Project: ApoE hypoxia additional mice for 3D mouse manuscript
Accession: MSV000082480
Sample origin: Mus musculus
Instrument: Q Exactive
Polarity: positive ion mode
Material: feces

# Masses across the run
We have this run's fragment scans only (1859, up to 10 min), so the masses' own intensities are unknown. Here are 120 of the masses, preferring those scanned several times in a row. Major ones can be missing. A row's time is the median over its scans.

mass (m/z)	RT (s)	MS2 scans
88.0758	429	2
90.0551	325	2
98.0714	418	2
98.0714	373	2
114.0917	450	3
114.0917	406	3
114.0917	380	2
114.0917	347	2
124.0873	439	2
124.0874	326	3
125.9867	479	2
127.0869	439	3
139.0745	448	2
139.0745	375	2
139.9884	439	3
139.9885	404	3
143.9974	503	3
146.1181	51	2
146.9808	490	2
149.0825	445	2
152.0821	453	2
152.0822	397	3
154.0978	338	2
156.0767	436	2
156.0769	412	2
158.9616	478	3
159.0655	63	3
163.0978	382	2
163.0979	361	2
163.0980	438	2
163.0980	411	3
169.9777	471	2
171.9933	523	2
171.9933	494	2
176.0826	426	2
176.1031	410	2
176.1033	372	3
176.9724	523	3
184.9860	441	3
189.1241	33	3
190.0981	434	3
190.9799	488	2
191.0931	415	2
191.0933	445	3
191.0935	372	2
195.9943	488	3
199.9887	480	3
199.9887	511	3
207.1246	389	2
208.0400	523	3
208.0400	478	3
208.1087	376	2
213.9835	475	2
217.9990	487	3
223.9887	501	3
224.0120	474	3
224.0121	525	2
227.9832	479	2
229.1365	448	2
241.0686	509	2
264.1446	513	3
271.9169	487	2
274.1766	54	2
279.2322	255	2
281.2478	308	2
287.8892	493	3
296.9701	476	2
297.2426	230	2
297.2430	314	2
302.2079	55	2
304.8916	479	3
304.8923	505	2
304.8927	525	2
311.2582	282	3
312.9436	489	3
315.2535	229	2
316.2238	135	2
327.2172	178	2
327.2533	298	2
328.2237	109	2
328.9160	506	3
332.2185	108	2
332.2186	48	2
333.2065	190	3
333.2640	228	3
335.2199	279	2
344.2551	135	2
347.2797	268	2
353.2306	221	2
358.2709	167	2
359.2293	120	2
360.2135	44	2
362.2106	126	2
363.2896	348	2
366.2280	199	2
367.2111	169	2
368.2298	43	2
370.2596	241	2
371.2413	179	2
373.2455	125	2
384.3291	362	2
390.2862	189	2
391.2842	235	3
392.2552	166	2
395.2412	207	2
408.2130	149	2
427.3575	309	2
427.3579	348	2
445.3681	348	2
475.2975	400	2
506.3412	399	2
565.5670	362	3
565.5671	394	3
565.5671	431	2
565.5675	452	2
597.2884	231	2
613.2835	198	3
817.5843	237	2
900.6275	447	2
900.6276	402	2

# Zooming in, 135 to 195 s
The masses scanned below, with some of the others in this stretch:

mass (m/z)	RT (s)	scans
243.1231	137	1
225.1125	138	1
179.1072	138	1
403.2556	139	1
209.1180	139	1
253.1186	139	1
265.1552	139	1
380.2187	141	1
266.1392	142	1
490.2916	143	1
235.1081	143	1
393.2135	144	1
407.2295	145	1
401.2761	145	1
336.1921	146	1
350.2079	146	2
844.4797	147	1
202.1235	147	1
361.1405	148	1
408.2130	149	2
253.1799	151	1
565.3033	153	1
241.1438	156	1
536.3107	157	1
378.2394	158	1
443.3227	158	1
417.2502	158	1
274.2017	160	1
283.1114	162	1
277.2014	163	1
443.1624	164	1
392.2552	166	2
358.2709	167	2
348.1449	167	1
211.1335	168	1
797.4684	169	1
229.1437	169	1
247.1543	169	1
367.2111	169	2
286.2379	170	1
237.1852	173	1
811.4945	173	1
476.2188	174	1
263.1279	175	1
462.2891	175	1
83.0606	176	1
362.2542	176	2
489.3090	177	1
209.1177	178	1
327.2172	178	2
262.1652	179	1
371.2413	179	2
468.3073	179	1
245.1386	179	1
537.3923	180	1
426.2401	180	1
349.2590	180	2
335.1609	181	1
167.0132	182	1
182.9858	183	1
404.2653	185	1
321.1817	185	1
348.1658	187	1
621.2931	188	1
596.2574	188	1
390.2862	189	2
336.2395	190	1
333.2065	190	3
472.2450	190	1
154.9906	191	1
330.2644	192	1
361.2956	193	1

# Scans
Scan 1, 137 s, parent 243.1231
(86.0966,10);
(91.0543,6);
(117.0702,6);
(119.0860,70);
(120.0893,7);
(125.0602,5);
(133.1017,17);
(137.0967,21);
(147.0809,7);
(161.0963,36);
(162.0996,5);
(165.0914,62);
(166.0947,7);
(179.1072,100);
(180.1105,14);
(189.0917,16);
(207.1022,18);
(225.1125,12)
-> Precursor ion composition C12H19O5+; no structure assigned.
Peak formulas, by exact mass:
m/z 91.0543 C7H7+
m/z 117.0702 C9H9+
m/z 119.0860 C9H11+
m/z 125.0602 C7H9O2+
m/z 133.1017 C10H13+
m/z 137.0967 C9H13O+
m/z 147.0809 C10H11O+
m/z 161.0963 C11H13O+
m/z 165.0914 C10H13O2+
m/z 179.1072 C11H15O2+
m/z 189.0917 C12H13O2+
m/z 207.1022 C12H15O3+
m/z 225.1125 C12H17O4+

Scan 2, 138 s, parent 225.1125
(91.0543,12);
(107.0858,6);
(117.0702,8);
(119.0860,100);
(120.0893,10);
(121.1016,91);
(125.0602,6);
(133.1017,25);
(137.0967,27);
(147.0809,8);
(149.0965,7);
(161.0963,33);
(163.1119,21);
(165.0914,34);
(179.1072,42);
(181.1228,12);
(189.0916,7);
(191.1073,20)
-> Ion formula C12H17O4+; adduct and structure open.
Peak formulas, by exact mass:
m/z 91.0543 C7H7+
m/z 107.0858 C8H11+
m/z 117.0702 C9H9+
m/z 119.0860 C9H11+
m/z 121.1016 C9H13+
m/z 125.0602 C7H9O2+
m/z 133.1017 C10H13+
m/z 137.0967 C9H13O+
m/z 147.0809 C10H11O+
m/z 149.0965 C10H13O+
m/z 161.0963 C11H13O+
m/z 163.1119 C11H15O+
m/z 165.0914 C10H13O2+
m/z 179.1072 C11H15O2+
m/z 181.1228 C11H17O2+
m/z 189.0916 C12H13O2+

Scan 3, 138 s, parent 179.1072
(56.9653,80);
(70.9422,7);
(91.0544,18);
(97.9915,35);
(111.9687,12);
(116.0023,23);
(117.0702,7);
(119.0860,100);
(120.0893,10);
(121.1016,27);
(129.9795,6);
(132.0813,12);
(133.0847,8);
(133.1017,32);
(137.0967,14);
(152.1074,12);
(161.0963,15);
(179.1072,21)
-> Ion formula C11H15O2+; adduct and structure open.
Peak formulas, by exact mass:
m/z 91.0544 C7H7+
m/z 117.0702 C9H9+
m/z 119.0860 C9H11+
m/z 121.1016 C9H13+
m/z 133.1017 C10H13+
m/z 137.0967 C9H13O+
m/z 161.0963 C11H13O+
m/z 179.1072 C11H15O2+ precursor

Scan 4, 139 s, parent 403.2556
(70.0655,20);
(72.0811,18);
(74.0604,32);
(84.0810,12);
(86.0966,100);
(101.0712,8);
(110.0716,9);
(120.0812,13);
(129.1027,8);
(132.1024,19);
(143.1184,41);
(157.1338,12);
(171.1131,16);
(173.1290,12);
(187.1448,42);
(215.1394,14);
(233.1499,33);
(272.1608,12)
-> Ion C18H35N4O6+, likely [M+H]+ of C18H34N4O6; structure open.
Peak formulas, by exact mass:
m/z 70.0655 C4H8N+
m/z 72.0811 C4H10N+
m/z 74.0604 C3H8NO+
m/z 84.0810 C5H10N+
m/z 86.0966 C5H12N+
m/z 101.0712 C4H9N2O+
m/z 110.0716 C5H8N3+
m/z 120.0812 C8H10N+
m/z 129.1027 C6H13N2O+
m/z 132.1024 C6H14NO2+
m/z 143.1184 C7H15N2O+
m/z 157.1338 C8H17N2O+
m/z 171.1131 C8H15N2O2+
m/z 173.1290 C8H17N2O2+
m/z 187.1448 C9H19N2O2+
m/z 215.1394 C10H19N2O3+
m/z 233.1499 C10H21N2O4+
m/z 272.1608 C12H22N3O4+

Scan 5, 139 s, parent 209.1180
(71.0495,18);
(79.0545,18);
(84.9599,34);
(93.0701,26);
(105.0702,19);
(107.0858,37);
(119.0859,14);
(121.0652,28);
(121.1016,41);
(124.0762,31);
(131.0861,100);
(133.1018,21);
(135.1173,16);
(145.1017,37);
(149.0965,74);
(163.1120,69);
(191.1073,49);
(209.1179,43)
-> Ion formula C12H17O3+; adduct and structure open.
Peak formulas, by exact mass:
m/z 71.0495 C4H7O+
m/z 79.0545 C6H7+
m/z 93.0701 C7H9+
m/z 105.0702 C8H9+
m/z 107.0858 C8H11+
m/z 119.0859 C9H11+
m/z 121.0652 C8H9O+
m/z 121.1016 C9H13+
m/z 131.0861 C10H11+
m/z 133.1018 C10H13+
m/z 135.1173 C10H15+
m/z 145.1017 C11H13+
m/z 149.0965 C10H13O+
m/z 163.1120 C11H15O+
m/z 191.1073 C12H15O2+
m/z 209.1179 C12H17O3+ precursor

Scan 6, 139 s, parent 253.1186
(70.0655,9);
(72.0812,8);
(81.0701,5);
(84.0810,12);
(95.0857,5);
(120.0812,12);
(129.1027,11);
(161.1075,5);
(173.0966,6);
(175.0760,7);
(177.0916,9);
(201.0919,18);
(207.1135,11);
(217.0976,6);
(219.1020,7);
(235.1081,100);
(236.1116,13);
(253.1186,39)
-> Ion formula C12H17N2O4+; adduct and structure open. This ion alone may not settle the call.
Peak formulas, by exact mass:
m/z 70.0655 C4H8N+
m/z 72.0812 C4H10N+
m/z 81.0701 C6H9+
m/z 84.0810 C5H10N+
m/z 95.0857 C7H11+
m/z 120.0812 C8H10N+
m/z 129.1027 C6H13N2O+
m/z 161.1075 C10H13N2+
m/z 175.0760 C11H11O2+
m/z 177.0916 C11H13O2+
m/z 207.1135 C11H15N2O2+
m/z 217.0976 C12H13N2O2+
m/z 235.1081 C12H15N2O3+
m/z 253.1186 C12H17N2O4+ precursor

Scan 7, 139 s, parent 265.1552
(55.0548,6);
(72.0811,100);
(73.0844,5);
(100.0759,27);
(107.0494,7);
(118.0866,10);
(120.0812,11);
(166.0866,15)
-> Ion C14H21N2O3+, likely [M+H]+ of C14H20N2O3; structure open. Likely class: Carboxylic acids and derivatives.
Peak formulas, by exact mass:
m/z 55.0548 C4H7+
m/z 72.0811 C4H10N+
m/z 100.0759 C5H10NO+
m/z 107.0494 C7H7O+
m/z 118.0866 C5H12NO2+
m/z 120.0812 C8H10N+
m/z 166.0866 C9H12NO2+
Candidates for C14H20N2O3 [M+H]+, with the chance of each:
Valylphenylalanine, CC(C)C(N)C(=O)NC(Cc1ccccc1)C(=O)O 39%
something else 61%

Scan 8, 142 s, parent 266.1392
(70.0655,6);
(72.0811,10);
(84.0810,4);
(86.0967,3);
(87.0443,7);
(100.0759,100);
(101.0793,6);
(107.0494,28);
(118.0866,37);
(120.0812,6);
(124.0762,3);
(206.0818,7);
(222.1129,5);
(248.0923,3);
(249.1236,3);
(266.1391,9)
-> Ion formula C14H20NO4+; adduct and structure open.
Peak formulas, by exact mass:
m/z 70.0655 C4H8N+
m/z 72.0811 C4H10N+
m/z 84.0810 C5H10N+
m/z 87.0443 C4H7O2+
m/z 100.0759 C5H10NO+
m/z 107.0494 C7H7O+
m/z 118.0866 C5H12NO2+
m/z 120.0812 C8H10N+
m/z 206.0818 C11H12NO3+
m/z 222.1129 C12H16NO3+
m/z 266.1391 C14H20NO4+ precursor

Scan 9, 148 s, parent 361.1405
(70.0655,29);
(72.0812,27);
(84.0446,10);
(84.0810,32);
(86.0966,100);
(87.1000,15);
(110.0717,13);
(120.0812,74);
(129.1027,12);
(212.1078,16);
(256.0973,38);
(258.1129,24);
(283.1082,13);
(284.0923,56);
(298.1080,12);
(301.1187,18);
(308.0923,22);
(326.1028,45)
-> Losses from the precursor: H2O + NH3 to 326.1028, C2H4O2 to 301.1187. Small ions: 129.1027 C6H13N2O+, 120.0812 C8H10N+, 110.0717 C5H8N3+, 86.0966 C5H12N+, 84.0810 C5H10N+, 84.0446 C4H6NO+, 72.0812 C4H10N+, 70.0655 C4H8N+. Ranked ion formulas (unconfirmed): C18H21N2O6+ 0.32. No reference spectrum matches.

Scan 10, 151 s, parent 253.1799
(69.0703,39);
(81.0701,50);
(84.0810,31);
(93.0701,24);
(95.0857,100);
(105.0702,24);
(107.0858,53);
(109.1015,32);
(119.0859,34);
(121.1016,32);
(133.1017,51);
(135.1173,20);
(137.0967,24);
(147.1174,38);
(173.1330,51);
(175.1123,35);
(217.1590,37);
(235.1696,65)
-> Losses from the precursor: H2O to 235.1696, 2 H2O to 217.1590. Small ions: 147.1174 C11H15+, 137.0967 C9H13O+, 135.1173 C10H15+, 133.1017 C10H13+, 121.1016 C9H13+, 119.0859 C9H11+, 109.1015 C8H13+, 107.0858 C8H11+, 105.0702 C8H9+, 95.0857 C7H11+, 93.0701 C7H9+, 81.0701 C6H9+, 69.0703 C5H9+. Formula: undetermined. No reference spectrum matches.

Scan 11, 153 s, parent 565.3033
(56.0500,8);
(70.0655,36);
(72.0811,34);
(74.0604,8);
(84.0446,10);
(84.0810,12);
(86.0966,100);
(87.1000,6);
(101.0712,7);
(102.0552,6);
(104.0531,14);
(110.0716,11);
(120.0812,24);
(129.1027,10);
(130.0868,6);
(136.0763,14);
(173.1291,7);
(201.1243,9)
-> Small ions: 173.1291 C8H17N2O2+, 136.0763 C8H10NO+, 130.0868 C6H12NO2+, 129.1027 C6H13N2O+, 120.0812 C8H10N+, 110.0716 C5H8N3+, 102.0552 C4H8NO2+, 101.0712 C4H9N2O+, 86.0966 C5H12N+, 84.0810 C5H10N+, 84.0446 C4H6NO+, 74.0604 C3H8NO+, 72.0811 C4H10N+, 70.0655 C4H8N+, 56.0500 C3H6N+. Ranked ion formulas (unconfirmed): C31H41N4O6+ 0.13. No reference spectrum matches.

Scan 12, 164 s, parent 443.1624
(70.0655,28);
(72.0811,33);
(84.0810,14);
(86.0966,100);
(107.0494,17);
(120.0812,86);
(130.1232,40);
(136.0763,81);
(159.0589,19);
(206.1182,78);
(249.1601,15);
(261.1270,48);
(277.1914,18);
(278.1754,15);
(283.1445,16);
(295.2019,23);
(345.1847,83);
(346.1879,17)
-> Losses from the precursor: H3PO4 to 345.1847. Small ions: 136.0763 C8H10NO+, 130.1232 C7H16NO+, 120.0812 C8H10N+, 107.0494 C7H7O+, 86.0966 C5H12N+, 84.0810 C5H10N+, 72.0811 C4H10N+, 70.0655 C4H8N+. Formula: undetermined. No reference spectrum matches.

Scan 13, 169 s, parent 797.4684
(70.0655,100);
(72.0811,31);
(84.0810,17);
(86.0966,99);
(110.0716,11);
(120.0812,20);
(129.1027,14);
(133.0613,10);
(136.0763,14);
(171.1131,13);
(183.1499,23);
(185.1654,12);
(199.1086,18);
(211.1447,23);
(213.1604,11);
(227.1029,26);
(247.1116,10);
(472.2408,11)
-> Small ions: 171.1131 C8H15N2O2+, 136.0763 C8H10NO+, 129.1027 C6H13N2O+, 120.0812 C8H10N+, 110.0716 C5H8N3+, 86.0966 C5H12N+, 84.0810 C5H10N+, 72.0811 C4H10N+, 70.0655 C4H8N+. Formula: undetermined. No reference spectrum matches.

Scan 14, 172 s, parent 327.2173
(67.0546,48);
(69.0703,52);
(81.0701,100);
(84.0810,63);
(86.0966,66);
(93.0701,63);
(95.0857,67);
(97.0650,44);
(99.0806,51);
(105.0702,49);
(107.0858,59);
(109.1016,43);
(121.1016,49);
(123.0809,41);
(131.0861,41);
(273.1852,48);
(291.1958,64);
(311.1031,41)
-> Losses from the precursor: 2 H2O to 291.1958, 3 H2O to 273.1852. Small ions: 123.0809 C8H11O+, 121.1016 C9H13+, 109.1016 C8H13+, 107.0858 C8H11+, 105.0702 C8H9+, 99.0806 C6H11O+, 97.0650 C6H9O+, 95.0857 C7H11+, 93.0701 C7H9+, 86.0966 C5H12N+, 84.0810 C5H10N+, 81.0701 C6H9+, 69.0703 C5H9+, 67.0546 C5H7+. Formula: undetermined. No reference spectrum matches.

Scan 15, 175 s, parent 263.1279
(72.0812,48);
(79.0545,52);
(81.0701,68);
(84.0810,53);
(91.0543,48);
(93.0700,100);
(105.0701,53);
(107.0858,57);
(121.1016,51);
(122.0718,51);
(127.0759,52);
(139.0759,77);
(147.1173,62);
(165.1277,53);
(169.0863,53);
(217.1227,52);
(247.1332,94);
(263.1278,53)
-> Losses from the precursor: CH2O2 to 217.1227. Small ions: 165.1277 C11H17O+, 147.1173 C11H15+, 139.0759 C8H11O2+, 127.0759 C7H11O2+, 122.0718 C6H8N3+, 121.1016 C9H13+, 107.0858 C8H11+, 105.0701 C8H9+, 93.0700 C7H9+, 91.0543 C7H7+, 84.0810 C5H10N+, 81.0701 C6H9+, 79.0545 C6H7+, 72.0812 C4H10N+. Formula: undetermined. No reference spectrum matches.

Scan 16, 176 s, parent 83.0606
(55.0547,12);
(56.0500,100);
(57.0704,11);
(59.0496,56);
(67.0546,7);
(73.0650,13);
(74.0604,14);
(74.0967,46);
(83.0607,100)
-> Tentatively Fomepizole, Cc1cn[nH]c1 (C4H6N2, [M+H]+).

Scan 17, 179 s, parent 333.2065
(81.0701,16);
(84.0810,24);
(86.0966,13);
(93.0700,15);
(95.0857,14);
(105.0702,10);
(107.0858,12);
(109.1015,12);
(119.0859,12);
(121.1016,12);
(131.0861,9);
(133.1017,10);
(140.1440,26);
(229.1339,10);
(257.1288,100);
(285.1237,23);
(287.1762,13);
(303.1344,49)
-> Small ions: 140.1440 C9H18N+, 133.1017 C10H13+, 131.0861 C10H11+, 121.1016 C9H13+, 119.0859 C9H11+, 109.1015 C8H13+, 107.0858 C8H11+, 105.0702 C8H9+, 95.0857 C7H11+, 93.0700 C7H9+, 86.0966 C5H12N+, 84.0810 C5H10N+, 81.0701 C6H9+. Formula: undetermined. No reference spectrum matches.

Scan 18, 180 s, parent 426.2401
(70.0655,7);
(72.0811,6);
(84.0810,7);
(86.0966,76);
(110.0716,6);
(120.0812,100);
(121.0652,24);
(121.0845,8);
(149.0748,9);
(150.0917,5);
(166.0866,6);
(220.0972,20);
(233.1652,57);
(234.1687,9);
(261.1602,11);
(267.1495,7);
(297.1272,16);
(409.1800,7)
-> Ion C24H32N3O4+, likely [M+H]+ of C24H31N3O4; structure open. Likely class: Polypeptides.
Peak formulas, by exact mass:
m/z 70.0655 C4H8N+
m/z 72.0811 C4H10N+
m/z 84.0810 C5H10N+
m/z 86.0966 C5H12N+
m/z 110.0716 C5H8N3+
m/z 120.0812 C8H10N+
m/z 121.0652 C8H9O+
m/z 150.0917 C9H12NO+
m/z 166.0866 C9H12NO2+
m/z 220.0972 C12H14NO3+
m/z 233.1652 C14H21N2O+
m/z 261.1602 C15H21N2O2+
m/z 267.1495 C17H19N2O+
m/z 297.1272 C22H17O+
Candidates for C24H31N3O4 [M+H]+, with the chance of each:
Ile-Phe-Phe, CCC(C)C(N)C(=O)NC(Cc1ccccc1)C(=O)NC(Cc1ccccc1)C(=O)O 13%
Leu-Phe-Phe, CC(C)CC(N)C(=O)NC(Cc1ccccc1)C(=O)NC(Cc1ccccc1)C(=O)O 11%
something else 76%

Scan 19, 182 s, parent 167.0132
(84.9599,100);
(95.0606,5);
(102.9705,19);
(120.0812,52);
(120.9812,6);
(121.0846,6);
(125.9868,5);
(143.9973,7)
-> Likely calcium adduct ion: CaC5H7N2O2+. A better scan would help confirm this.

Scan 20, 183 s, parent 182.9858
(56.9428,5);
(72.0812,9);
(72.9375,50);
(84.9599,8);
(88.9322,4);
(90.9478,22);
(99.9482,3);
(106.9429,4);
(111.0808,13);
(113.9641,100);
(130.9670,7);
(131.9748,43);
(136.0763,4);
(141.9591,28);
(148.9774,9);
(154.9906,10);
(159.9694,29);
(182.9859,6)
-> Likely inorganic or metal-containing ion.

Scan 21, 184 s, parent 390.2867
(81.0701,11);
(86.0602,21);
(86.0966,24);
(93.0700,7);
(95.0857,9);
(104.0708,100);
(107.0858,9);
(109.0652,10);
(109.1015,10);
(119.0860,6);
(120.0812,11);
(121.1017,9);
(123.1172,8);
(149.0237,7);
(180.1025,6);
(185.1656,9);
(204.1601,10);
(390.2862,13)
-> Small ions: 123.1172 C9H15+, 121.1017 C9H13+, 120.0812 C8H10N+, 119.0860 C9H11+, 109.1015 C8H13+, 109.0652 C7H9O+, 107.0858 C8H11+, 104.0708 C4H10NO2+, 95.0857 C7H11+, 93.0700 C7H9+, 86.0966 C5H12N+, 86.0602 C4H8NO+, 81.0701 C6H9+. Ranked ion formulas (unconfirmed): C20H40NO6+ 0.49. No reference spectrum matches.

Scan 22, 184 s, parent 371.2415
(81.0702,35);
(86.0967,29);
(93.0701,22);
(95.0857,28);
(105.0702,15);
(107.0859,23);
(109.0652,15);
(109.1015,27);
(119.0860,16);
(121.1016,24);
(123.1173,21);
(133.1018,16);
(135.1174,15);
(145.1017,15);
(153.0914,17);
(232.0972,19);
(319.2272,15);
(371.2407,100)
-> Small ions: 145.1017 C11H13+, 135.1174 C10H15+, 133.1018 C10H13+, 123.1173 C9H15+, 121.1016 C9H13+, 119.0860 C9H11+, 109.1015 C8H13+, 109.0652 C7H9O+, 107.0859 C8H11+, 105.0702 C8H9+, 95.0857 C7H11+, 93.0701 C7H9+, 86.0967 C5H12N+, 81.0702 C6H9+. Formula: undetermined. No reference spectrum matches.

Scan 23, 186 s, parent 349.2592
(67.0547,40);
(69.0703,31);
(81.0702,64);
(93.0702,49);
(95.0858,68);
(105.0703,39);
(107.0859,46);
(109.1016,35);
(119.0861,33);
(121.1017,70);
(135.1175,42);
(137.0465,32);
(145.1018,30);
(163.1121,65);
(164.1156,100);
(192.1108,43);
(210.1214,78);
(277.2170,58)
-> Ion formula probably C18H37O6+.
Peak formulas, by exact mass:
m/z 67.0547 C5H7+
m/z 69.0703 C5H9+
m/z 81.0702 C6H9+
m/z 93.0702 C7H9+
m/z 95.0858 C7H11+
m/z 105.0703 C8H9+
m/z 107.0859 C8H11+
m/z 109.1016 C8H13+
m/z 119.0861 C9H11+
m/z 121.1017 C9H13+
m/z 135.1175 C10H15+
m/z 145.1018 C11H13+
m/z 163.1121 C11H15O+
m/z 277.2170 C18H29O2+

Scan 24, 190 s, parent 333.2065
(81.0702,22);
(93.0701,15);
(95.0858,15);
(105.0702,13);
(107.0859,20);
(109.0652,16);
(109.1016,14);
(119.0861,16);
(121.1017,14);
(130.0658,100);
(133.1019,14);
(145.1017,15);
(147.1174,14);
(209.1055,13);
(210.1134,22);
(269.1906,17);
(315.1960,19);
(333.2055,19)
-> Ion formula C20H29O4+; adduct and structure open.
Peak formulas, by exact mass:
m/z 81.0702 C6H9+
m/z 93.0701 C7H9+
m/z 95.0858 C7H11+
m/z 105.0702 C8H9+
m/z 107.0859 C8H11+
m/z 109.0652 C7H9O+
m/z 109.1016 C8H13+
m/z 119.0861 C9H11+
m/z 121.1017 C9H13+
m/z 133.1019 C10H13+
m/z 145.1017 C11H13+
m/z 147.1174 C11H15+
m/z 269.1906 C19H25O+
m/z 315.1960 C20H27O3+
m/z 333.2055 C20H29O4+ precursor

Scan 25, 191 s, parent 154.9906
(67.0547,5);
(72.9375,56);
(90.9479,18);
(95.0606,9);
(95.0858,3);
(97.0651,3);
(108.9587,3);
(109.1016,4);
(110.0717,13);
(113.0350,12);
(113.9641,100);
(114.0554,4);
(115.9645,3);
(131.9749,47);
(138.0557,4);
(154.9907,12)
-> Likely iron adduct ion: FeC4H7N2O+.

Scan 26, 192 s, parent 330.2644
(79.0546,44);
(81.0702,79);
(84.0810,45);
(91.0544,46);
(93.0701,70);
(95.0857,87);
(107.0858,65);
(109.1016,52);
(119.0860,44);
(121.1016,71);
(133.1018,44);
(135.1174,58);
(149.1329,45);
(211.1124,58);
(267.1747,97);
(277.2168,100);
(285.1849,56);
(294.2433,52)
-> Ion formula probably C18H36NO4+.
Peak formulas, by exact mass:
m/z 79.0546 C6H7+
m/z 81.0702 C6H9+
m/z 84.0810 C5H10N+
m/z 91.0544 C7H7+
m/z 93.0701 C7H9+
m/z 95.0857 C7H11+
m/z 107.0858 C8H11+
m/z 109.1016 C8H13+
m/z 119.0860 C9H11+
m/z 121.1016 C9H13+
m/z 133.1018 C10H13+
m/z 135.1174 C10H15+
m/z 149.1329 C11H17+
m/z 277.2168 C18H29O2+
m/z 294.2433 C18H32NO2+

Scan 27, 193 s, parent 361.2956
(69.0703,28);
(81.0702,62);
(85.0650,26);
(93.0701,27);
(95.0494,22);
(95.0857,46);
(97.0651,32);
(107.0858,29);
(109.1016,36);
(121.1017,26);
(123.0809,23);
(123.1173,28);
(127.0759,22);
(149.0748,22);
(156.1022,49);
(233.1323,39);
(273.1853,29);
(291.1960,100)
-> Small ions: 156.1022 C8H14NO2+, 127.0759 C7H11O2+, 123.1173 C9H15+, 123.0809 C8H11O+, 121.1017 C9H13+, 109.1016 C8H13+, 107.0858 C8H11+, 97.0651 C6H9O+, 95.0857 C7H11+, 95.0494 C6H7O+, 93.0701 C7H9+, 85.0650 C5H9O+, 81.0702 C6H9+, 69.0703 C5H9+. Formula: undetermined. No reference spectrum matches.

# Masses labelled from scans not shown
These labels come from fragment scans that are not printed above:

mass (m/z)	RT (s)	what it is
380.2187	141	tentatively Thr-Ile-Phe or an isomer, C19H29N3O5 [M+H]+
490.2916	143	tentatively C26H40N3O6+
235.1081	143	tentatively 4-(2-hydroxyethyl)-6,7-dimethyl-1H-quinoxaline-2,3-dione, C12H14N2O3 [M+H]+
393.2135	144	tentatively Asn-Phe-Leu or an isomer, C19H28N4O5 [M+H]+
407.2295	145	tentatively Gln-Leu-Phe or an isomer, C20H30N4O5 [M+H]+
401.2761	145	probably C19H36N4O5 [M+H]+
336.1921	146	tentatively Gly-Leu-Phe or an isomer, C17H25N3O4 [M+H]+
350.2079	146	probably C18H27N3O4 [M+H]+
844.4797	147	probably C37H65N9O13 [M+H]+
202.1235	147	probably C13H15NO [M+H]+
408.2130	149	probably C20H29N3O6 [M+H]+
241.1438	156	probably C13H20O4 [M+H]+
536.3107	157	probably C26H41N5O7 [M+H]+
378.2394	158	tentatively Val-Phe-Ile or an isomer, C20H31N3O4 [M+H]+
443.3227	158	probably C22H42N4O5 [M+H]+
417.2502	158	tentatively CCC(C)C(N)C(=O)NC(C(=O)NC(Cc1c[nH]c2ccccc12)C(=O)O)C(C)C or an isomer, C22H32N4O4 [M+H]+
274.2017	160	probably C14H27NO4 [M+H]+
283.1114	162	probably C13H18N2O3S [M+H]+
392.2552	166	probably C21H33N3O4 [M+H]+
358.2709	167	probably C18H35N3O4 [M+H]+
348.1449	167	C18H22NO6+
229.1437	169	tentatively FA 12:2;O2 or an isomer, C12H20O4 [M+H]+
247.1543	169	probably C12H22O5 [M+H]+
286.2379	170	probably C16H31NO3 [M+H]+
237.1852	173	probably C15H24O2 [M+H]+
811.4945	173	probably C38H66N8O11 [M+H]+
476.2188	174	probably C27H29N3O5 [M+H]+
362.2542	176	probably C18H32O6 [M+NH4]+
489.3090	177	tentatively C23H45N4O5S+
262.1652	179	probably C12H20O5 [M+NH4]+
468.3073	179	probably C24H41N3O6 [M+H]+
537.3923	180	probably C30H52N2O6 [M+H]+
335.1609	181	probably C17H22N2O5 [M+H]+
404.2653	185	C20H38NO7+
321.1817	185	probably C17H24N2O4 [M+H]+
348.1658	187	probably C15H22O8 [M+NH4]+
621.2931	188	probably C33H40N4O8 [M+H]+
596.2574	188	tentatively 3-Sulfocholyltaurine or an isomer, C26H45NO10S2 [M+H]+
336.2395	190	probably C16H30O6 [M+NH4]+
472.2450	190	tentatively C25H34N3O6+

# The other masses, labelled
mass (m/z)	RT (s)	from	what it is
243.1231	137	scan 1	C12H19O5+
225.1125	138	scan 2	C12H17O4+
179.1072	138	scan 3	C11H15O2+
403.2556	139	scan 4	probably C18H34N4O6 [M+H]+
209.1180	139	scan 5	C12H17O3+
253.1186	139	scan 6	probably C12H17N2O4+
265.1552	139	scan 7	probably C14H20N2O3 [M+H]+
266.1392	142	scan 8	C14H20NO4+
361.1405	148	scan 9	not assigned
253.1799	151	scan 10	not assigned
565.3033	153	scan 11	not assigned
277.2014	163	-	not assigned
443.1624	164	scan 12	not assigned
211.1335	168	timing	probably [M+H-H2O]+ of the molecule that gives 229.1437 (tentatively FA 12:2;O2 or an isomer)
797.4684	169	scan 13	not assigned
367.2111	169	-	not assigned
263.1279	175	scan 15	not assigned
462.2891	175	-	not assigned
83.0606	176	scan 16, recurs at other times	tentatively Fomepizole, C4H6N2 [M+H]+ (perhaps background, or a peak's tail)
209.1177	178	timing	probably [M+H-2H2O]+ of the molecule that gives 262.1652 (C12H20O5)
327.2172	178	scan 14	not assigned
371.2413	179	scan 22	not assigned
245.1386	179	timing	probably [M+H]+ of the molecule that gives 262.1652 (C12H20O5)
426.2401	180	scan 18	probably C24H31N3O4 [M+H]+
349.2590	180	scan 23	tentatively C18H37O6+
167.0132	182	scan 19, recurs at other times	probably a calcium adduct ion (perhaps background, or a peak's tail)
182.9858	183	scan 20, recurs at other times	probably an inorganic or metal-containing ion (perhaps background, or a peak's tail)
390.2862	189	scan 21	not assigned
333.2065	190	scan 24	C20H29O4+
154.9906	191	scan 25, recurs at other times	probably an iron adduct ion (perhaps background, or a peak's tail)
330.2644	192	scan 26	tentatively C18H36NO4+
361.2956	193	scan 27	not assigned

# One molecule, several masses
- At 169 s, 2 masses probably come from one molecule, tentatively FA 12:2;O2 or an isomer (C12H20O4): 229.1437 [M+H]+ and 211.1335 [M+H-H2O]+.
- At 179 s, 3 masses probably come from one molecule, C12H20O5: 262.1652 [M+NH4]+, 245.1386 [M+H]+ and 209.1177 [M+H-2H2O]+.